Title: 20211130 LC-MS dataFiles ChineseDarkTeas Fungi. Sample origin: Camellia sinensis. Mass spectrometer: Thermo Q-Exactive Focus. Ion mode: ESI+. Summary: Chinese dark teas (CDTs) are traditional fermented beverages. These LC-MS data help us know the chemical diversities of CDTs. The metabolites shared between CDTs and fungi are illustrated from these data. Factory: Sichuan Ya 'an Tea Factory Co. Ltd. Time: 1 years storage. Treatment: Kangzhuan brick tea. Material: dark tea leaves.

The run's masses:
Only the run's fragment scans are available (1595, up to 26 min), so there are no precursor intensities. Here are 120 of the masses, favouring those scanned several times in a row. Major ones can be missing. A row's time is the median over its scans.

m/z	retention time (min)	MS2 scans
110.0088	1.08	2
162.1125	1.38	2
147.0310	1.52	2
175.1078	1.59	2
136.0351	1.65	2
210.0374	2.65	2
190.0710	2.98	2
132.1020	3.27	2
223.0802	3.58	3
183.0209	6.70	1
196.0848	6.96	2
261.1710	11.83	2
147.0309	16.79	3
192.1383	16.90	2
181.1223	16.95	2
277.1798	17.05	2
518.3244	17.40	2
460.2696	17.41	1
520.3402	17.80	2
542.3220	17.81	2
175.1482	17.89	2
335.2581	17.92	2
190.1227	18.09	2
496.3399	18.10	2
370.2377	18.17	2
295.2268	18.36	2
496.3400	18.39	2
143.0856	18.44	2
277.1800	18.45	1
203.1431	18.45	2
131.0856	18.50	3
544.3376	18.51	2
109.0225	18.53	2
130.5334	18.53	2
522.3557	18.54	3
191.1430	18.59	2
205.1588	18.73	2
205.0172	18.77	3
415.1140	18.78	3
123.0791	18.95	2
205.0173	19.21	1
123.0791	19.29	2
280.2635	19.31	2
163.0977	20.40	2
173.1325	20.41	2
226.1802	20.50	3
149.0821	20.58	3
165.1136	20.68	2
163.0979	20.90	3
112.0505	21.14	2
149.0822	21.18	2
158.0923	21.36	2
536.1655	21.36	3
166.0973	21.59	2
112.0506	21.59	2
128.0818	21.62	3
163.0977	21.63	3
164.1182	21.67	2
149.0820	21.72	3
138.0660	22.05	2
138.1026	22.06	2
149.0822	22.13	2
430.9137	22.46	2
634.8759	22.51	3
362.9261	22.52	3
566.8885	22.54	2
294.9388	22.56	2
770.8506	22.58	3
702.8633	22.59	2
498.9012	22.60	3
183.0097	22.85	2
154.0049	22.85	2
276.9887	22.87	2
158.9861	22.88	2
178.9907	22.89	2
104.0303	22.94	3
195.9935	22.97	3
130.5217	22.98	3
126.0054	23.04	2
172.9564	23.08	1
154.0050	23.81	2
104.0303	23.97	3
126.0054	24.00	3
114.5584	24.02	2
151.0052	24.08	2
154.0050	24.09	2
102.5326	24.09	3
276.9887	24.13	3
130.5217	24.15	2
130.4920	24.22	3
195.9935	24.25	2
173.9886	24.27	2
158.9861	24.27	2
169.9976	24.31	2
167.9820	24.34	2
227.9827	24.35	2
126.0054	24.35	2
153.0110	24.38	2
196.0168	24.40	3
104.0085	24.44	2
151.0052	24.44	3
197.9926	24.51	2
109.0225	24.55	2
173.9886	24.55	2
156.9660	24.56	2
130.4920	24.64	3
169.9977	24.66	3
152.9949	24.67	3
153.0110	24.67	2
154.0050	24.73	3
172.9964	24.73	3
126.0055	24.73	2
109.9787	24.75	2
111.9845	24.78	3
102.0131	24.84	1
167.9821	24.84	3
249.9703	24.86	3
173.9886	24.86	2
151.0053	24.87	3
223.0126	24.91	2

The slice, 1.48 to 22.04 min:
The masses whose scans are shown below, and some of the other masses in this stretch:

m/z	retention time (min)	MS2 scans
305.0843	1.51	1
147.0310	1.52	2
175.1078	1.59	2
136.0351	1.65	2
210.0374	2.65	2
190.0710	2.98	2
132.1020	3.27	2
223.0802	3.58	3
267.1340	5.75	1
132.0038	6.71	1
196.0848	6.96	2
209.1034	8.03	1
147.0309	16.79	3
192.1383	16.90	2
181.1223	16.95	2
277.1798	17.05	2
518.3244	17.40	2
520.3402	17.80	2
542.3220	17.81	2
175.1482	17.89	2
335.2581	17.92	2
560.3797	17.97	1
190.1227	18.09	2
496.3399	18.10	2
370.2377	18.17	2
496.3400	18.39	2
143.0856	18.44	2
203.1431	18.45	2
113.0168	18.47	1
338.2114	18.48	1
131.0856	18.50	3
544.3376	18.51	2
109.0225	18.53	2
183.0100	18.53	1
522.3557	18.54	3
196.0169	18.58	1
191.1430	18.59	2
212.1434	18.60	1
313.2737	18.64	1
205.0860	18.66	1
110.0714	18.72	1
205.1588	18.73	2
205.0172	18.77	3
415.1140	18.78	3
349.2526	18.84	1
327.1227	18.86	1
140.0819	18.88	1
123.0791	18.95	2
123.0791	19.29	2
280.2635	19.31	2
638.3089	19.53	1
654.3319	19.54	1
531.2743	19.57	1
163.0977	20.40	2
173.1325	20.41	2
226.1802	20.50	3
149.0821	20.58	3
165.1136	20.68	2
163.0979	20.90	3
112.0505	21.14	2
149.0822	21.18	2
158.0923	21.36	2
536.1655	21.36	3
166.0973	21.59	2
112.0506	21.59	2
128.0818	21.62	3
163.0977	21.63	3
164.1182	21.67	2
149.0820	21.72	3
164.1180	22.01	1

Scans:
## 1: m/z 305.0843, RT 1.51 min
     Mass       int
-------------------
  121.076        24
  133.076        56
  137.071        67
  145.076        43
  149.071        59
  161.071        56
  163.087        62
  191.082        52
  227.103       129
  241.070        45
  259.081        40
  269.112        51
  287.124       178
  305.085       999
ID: Low-mass fragments fit 149.071 C8H9N2O+, 137.071 C7H9N2O+, 121.076 C7H9N2+.

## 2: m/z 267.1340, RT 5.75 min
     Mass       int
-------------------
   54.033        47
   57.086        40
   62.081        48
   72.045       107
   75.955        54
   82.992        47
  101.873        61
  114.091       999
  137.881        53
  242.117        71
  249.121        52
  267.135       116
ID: Ion formula probably C13H19N2O4+. This ion alone may not settle the call. Confidence 0.63.
Assigned peaks:
- 54.033: C3H4N+
- 72.045: C3H6NO+
- 114.091: C6H12NO+
- 267.135: precursor

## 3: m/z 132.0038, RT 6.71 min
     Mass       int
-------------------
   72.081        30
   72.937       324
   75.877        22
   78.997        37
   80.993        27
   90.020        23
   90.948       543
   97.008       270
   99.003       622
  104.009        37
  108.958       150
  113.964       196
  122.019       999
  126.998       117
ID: Likely inorganic or metal-containing ion. Confidence 0.80.

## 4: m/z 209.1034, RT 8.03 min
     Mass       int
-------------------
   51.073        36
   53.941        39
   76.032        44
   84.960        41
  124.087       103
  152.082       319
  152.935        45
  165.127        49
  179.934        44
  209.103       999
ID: C9H13N4O2+; most likely C9H12N4O2 as [M+H]+. No structure assigned. This spectrum alone may not be enough to confirm it. Confidence 0.70.
Assigned peaks:
- 124.087: C6H10N3+ (C3H3NO2 lost)
- 152.082: C7H10N3O+ (C2H3NO lost)
- 209.103: precursor
Chance of each structure for C9H12N4O2 [M+H]+:
- 8-methylcaffeine, Cc1nc2c(c(=O)n(C)c(=O)n2C)n1C 0.33
- something else 0.67

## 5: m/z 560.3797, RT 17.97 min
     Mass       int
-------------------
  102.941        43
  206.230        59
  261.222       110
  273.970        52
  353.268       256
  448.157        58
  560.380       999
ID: Formula candidates: C29H54NO9+, score 0.26.

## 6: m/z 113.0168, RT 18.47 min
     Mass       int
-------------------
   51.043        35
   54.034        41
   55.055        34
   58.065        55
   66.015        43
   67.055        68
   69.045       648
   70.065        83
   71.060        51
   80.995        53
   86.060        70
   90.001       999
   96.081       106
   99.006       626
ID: Not annotated.

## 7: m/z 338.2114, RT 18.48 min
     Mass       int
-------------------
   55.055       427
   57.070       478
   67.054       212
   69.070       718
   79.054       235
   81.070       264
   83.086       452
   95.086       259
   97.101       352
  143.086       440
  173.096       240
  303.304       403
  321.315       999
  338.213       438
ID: Low-mass fragments fit 143.086 C11H11+, 97.101 C7H13+, 95.086 C7H11+, 83.086 C6H11+, 81.070 C6H9+, 79.054 C6H7+, 69.070 C5H9+, 67.054 C5H7+, 57.070 C4H9+, 55.055 C4H7+.

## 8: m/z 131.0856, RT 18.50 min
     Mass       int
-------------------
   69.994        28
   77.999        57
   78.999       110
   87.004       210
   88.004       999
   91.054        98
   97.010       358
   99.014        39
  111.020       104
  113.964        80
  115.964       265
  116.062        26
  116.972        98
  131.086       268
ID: Ion formula probably C10H11+. Much of the strong signal is not assigned to this ion.

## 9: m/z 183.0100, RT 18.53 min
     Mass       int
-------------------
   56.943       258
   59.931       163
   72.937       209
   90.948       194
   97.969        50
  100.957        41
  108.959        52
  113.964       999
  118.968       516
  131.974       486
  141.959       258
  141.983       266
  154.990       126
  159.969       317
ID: Likely inorganic or metal-containing ion. Confidence 0.80.

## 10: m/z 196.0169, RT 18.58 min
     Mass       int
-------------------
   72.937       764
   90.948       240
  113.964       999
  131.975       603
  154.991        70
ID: Likely inorganic or metal-containing ion. Confidence 0.80.

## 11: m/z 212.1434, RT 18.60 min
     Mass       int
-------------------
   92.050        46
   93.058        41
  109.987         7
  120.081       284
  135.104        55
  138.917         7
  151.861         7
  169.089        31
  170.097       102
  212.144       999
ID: Tentatively N-phenyl-4-propan-2-ylaniline, CC(C)c1ccc(Nc2ccccc2)cc1 (C15H17N, [M+H]+). Confidence 0.69. Likely class: Benzene and substituted derivatives.
Assigned peaks:
- 92.050: C6H6N+
- 93.058: C6H7N+•
- 120.081: C8H10N+ (C7H8 lost)
- 135.104: C9H13N+•
- 169.089: C12H11N+•
- 170.097: C12H12N+ (C3H6 lost)
- 212.144: precursor
Chance of each structure for C15H17N [M+H]+:
- N-phenyl-4-propan-2-ylaniline, CC(C)c1ccc(Nc2ccccc2)cc1 0.69
- something else 0.31

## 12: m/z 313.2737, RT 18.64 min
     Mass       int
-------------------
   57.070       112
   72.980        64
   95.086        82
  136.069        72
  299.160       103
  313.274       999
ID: The ion is C19H37O3+.

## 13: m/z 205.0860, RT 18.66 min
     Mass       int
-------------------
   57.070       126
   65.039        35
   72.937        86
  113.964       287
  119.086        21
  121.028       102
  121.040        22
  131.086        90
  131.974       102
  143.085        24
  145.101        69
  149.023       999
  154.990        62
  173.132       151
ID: Likely Monobutyl phthalate, CCCCOC(=O)c1ccccc1C(=O)O (C12H14O4, [M+H-H2O]+). Confidence 0.72. Likely class: Benzene and substituted derivatives.
Assigned peaks:
- 57.070: C4H9+
- 121.028: C7H5O2+ (C5H8O lost)
- 131.086: C10H11+ (C2H2O3 lost)
- 149.023: C8H5O3+ (C4H8 lost)
Chance of each structure for C12H14O4 [M+H-H2O]+:
- Monobutyl phthalate, CCCCOC(=O)c1ccccc1C(=O)O 0.72
- something else 0.28

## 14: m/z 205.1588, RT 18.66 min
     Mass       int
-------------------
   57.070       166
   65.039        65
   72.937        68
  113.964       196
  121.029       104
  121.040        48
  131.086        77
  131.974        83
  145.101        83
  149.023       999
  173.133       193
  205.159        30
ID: The ion is C14H21O+. A better scan would help confirm this. Much of the strong signal is not assigned to this ion.

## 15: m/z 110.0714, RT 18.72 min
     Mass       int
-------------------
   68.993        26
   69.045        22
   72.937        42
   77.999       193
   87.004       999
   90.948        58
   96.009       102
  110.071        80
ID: Ion formula probably C5H8N3+. A better scan would help confirm this. Much of the strong signal is not assigned to this ion.

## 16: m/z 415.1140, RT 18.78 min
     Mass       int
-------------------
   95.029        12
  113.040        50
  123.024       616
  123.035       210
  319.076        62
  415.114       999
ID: C26H17F2O3+; most likely C26H16F2O3 as [M+H]+. No structure assigned. Confidence 0.81. Likely class: Benzene and substituted derivatives.
Chance of each structure for C26H16F2O3 [M+H]+:
- O=C(c1ccc(F)cc1)c1ccc(Oc2ccc(C(=O)c3ccc(F)cc3)cc2)cc1 0.49
- O=C(c1ccc(Oc2ccc(C(=O)c3cccc(F)c3)cc2)cc1)c1cccc(F)c1 0.05
- something else 0.46

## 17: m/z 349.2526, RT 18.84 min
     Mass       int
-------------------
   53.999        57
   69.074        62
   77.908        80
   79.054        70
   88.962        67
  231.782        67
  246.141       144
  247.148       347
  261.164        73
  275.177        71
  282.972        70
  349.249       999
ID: Formula candidates: C25H33O+, score 0.78. Under C25H33O+: assigned product ions: 261.164 C20H21+, 247.148 C19H19+, 79.054 C6H7+.

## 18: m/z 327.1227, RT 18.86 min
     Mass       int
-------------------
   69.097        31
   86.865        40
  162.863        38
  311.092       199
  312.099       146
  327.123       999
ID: C19H19O5+; most likely C19H18O5 as [M+H]+. No structure assigned. Confidence 0.79. Likely class: Flavonoids.
Assigned peaks:
- 311.092: C18H15O5+ (CH4 lost)
- 312.099: C18H16O5+•
- 327.123: precursor
Chance of each structure for C19H18O5 [M+H]+:
- 3-(3,4-dimethoxyphenyl)-7-methoxy-2-methylchromen-4-one, COc1ccc2c(=O)c(-c3ccc(OC)c(OC)c3)c(C)oc2c1 0.11
- 2-(3,4-dimethoxyphenyl)-6-ethyl-3-hydroxychromen-4-one, CCc1ccc2oc(-c3ccc(OC)c(OC)c3)c(O)c(=O)c2c1 0.06
- 2-(3,4-dimethoxyphenyl)-3-hydroxy-5,7-dimethylchromen-4-one, COc1ccc(-c2oc3cc(C)cc(C)c3c(=O)c2O)cc1OC 0.04
- something else 0.79

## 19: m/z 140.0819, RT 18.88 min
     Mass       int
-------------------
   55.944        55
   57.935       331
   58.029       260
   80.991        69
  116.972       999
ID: The ion is C6H10N3O+. A better scan would help confirm this. Much of the strong signal is not assigned to this ion.

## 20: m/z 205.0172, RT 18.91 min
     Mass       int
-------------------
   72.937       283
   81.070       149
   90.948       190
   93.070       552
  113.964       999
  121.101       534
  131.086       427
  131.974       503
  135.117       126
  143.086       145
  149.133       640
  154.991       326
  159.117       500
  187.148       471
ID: Probably not a sample metabolite as such: iron adduct ion, FeC7H9N4+. A better scan would help confirm this. Confidence 0.70.

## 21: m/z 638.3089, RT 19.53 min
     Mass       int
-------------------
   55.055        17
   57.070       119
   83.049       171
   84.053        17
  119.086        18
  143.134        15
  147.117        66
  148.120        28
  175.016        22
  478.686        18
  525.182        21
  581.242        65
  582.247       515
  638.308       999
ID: Formula candidates: C32H49NO10P+, score 0.62; C37H45NNaO7+, score 0.25. If right, neutral C32H48NO10P, [M+H]+. Under C32H49NO10P+: assigned ions: 582.247 C28H41NO10P+, 175.016 C6H8O4P+, 147.117 C11H15+, 83.049 C5H7O+, 57.070 C4H9+. Mass differences fit C4H8 to 582.247.

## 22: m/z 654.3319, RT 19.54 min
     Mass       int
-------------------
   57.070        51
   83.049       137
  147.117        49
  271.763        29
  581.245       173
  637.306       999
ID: Tentatively CC(C)(C)c1ccc(OP2(=O)OCC3(CO2)COP(=O)(Oc2ccc(C(C)(C)C)cc2C(C)(C)C)OC3)c(C(C)(C)C)c1 (C33H50O8P2, [M+NH4]+). A better scan would help confirm this. Confidence 0.57.
Assigned peaks:
- 57.070: C4H9+
- 83.049: C5H7O+
- 147.117: C11H15+
- 581.245: C29H43O8P2+ (C4H11N lost)
- 637.306: C33H51O8P2+ (NH3 lost)
Chance of each structure for C33H50O8P2 [M+NH4]+:
- CC(C)(C)c1ccc(OP2(=O)OCC3(CO2)COP(=O)(Oc2ccc(C(C)(C)C)cc2C(C)(C)C)OC3)c(C(C)(C)C)c1 0.57
- something else 0.43

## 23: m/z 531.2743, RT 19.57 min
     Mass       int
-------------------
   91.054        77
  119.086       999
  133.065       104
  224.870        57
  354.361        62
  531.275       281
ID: Ion formula probably C33H39O6+. This ion alone may not settle the call. Confidence 0.77.
Assigned peaks:
- 91.054: C7H7+
- 119.086: C9H11+
- 133.065: C9H9O+
- 531.275: precursor

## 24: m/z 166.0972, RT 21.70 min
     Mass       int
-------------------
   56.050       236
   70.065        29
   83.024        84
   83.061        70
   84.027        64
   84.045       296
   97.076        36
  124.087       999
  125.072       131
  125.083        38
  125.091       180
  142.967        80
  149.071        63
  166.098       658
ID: Ion formula probably C8H12N3O+. A better scan would help confirm this. Confidence 0.77.
Assigned peaks:
- 56.050: C3H6N+
- 83.024: C3H3N2O+ (C5H9N lost)
- 83.061: C4H7N2+ (C4H5NO lost)
- 84.045: C4H6NO+ (C4H6N2 lost)
- 124.087: C6H10N3+ (C2H2O lost)
- 125.072: C6H9N2O+ (C2H3N lost)
- 149.071: C8H9N2O+ (NH3 lost)
- 166.098: precursor
Chance of each structure for C8H11N3O [M+H]+:
- N-(2,5-dimethylpyrimidin-4-yl)acetamide, CC(=O)Nc1nc(C)ncc1C (in silico) 0.06
- CC(=O)Nc1cnc(C)nc1C (in silico) 0.03
- CC(=O)Nc1nc(C)cnc1C (in silico) 0.03
- something else 0.88

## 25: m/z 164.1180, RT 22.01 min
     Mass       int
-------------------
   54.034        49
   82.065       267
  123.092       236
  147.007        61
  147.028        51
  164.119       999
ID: Ion formula probably C9H14N3+. Confidence 0.64.
Assigned peaks:
- 54.034: C3H4N+
- 82.065: C5H8N+ (C4H6N2 lost)
- 123.092: C7H11N2+ (C2H3N lost)
- 164.119: precursor

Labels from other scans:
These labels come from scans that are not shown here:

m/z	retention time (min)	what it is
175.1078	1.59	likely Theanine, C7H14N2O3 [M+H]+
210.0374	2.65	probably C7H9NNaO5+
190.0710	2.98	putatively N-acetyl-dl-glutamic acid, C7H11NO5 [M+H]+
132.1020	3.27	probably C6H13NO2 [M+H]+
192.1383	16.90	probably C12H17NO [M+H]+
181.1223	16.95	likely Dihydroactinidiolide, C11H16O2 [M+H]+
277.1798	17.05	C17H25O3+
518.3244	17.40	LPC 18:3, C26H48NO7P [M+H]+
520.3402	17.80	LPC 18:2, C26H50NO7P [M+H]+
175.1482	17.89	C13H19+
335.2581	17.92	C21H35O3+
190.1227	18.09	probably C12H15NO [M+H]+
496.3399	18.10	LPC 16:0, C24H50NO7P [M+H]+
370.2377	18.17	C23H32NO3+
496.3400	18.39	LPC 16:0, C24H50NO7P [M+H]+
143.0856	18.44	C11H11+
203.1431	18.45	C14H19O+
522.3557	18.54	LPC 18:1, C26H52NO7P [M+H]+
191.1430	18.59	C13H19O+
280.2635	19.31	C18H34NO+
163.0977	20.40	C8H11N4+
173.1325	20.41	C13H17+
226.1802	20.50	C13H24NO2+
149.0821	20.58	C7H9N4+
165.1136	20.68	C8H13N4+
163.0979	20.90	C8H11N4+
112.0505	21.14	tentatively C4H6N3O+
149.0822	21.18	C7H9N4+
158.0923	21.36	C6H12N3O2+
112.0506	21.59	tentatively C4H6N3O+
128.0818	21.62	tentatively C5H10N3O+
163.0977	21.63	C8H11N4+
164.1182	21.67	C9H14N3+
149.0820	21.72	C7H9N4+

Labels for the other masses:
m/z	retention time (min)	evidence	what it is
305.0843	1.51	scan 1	unassigned
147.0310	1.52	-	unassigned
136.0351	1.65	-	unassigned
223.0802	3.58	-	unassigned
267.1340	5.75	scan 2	tentatively C13H19N2O4+
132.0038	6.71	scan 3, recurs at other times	probably an inorganic or metal-containing ion (perhaps background, or a peak's tail)
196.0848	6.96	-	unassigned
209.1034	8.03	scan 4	probably C9H12N4O2 [M+H]+
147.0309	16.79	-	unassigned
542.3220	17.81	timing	probably [M+Na]+ of the molecule that gives 520.3402 (LPC 18:2)
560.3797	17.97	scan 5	unassigned
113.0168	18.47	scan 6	unassigned
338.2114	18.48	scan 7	unassigned
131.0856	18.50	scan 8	tentatively C10H11+ (the spectrum may be mixed)
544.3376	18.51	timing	probably [M+Na]+ of the molecule that gives 522.3557 (LPC 18:1)
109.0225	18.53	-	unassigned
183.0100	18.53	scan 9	probably an inorganic or metal-containing ion
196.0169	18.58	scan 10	probably an inorganic or metal-containing ion
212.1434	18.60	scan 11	tentatively N-phenyl-4-propan-2-ylaniline, C15H17N [M+H]+, usually a lab contaminant
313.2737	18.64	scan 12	probably C19H37O3+
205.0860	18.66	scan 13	likely Monobutyl phthalate, C12H14O4 [M+H-H2O]+, usually a lab contaminant
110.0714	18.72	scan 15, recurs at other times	tentatively C5H8N3+ (the spectrum may be mixed) (perhaps background, or a peak's tail)
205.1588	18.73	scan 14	probably C14H21O+ (the spectrum may be mixed)
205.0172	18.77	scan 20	probably an iron adduct ion
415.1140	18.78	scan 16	probably C26H16F2O3 [M+H]+
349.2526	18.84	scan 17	unassigned
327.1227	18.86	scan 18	probably C19H18O5 [M+H]+
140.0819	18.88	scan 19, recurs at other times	probably C6H10N3O+ (the spectrum may be mixed) (perhaps background, or a peak's tail)
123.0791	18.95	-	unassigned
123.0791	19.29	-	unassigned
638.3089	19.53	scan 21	unassigned
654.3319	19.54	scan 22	tentatively CC(C)(C)c1ccc(OP2(=O)OCC3(CO2)COP(=O)(Oc2ccc(C(C)(C)C)cc2C(C)(C)C)OC3)c(C(C)(C)C)c1, C33H50O8P2 [M+NH4]+, usually a lab contaminant
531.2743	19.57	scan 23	tentatively C33H39O6+
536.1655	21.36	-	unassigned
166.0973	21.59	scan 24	tentatively C8H12N3O+
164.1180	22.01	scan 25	tentatively C9H14N3+

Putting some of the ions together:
- At 17.80 min, 2 masses probably come from one molecule, LPC 18:2 (C26H50NO7P): 520.3402 [M+H]+ and 542.3220 [M+Na]+.
- At 18.54 min, 2 masses probably come from one molecule, LPC 18:1 (C26H52NO7P): 522.3557 [M+H]+ and 544.3376 [M+Na]+.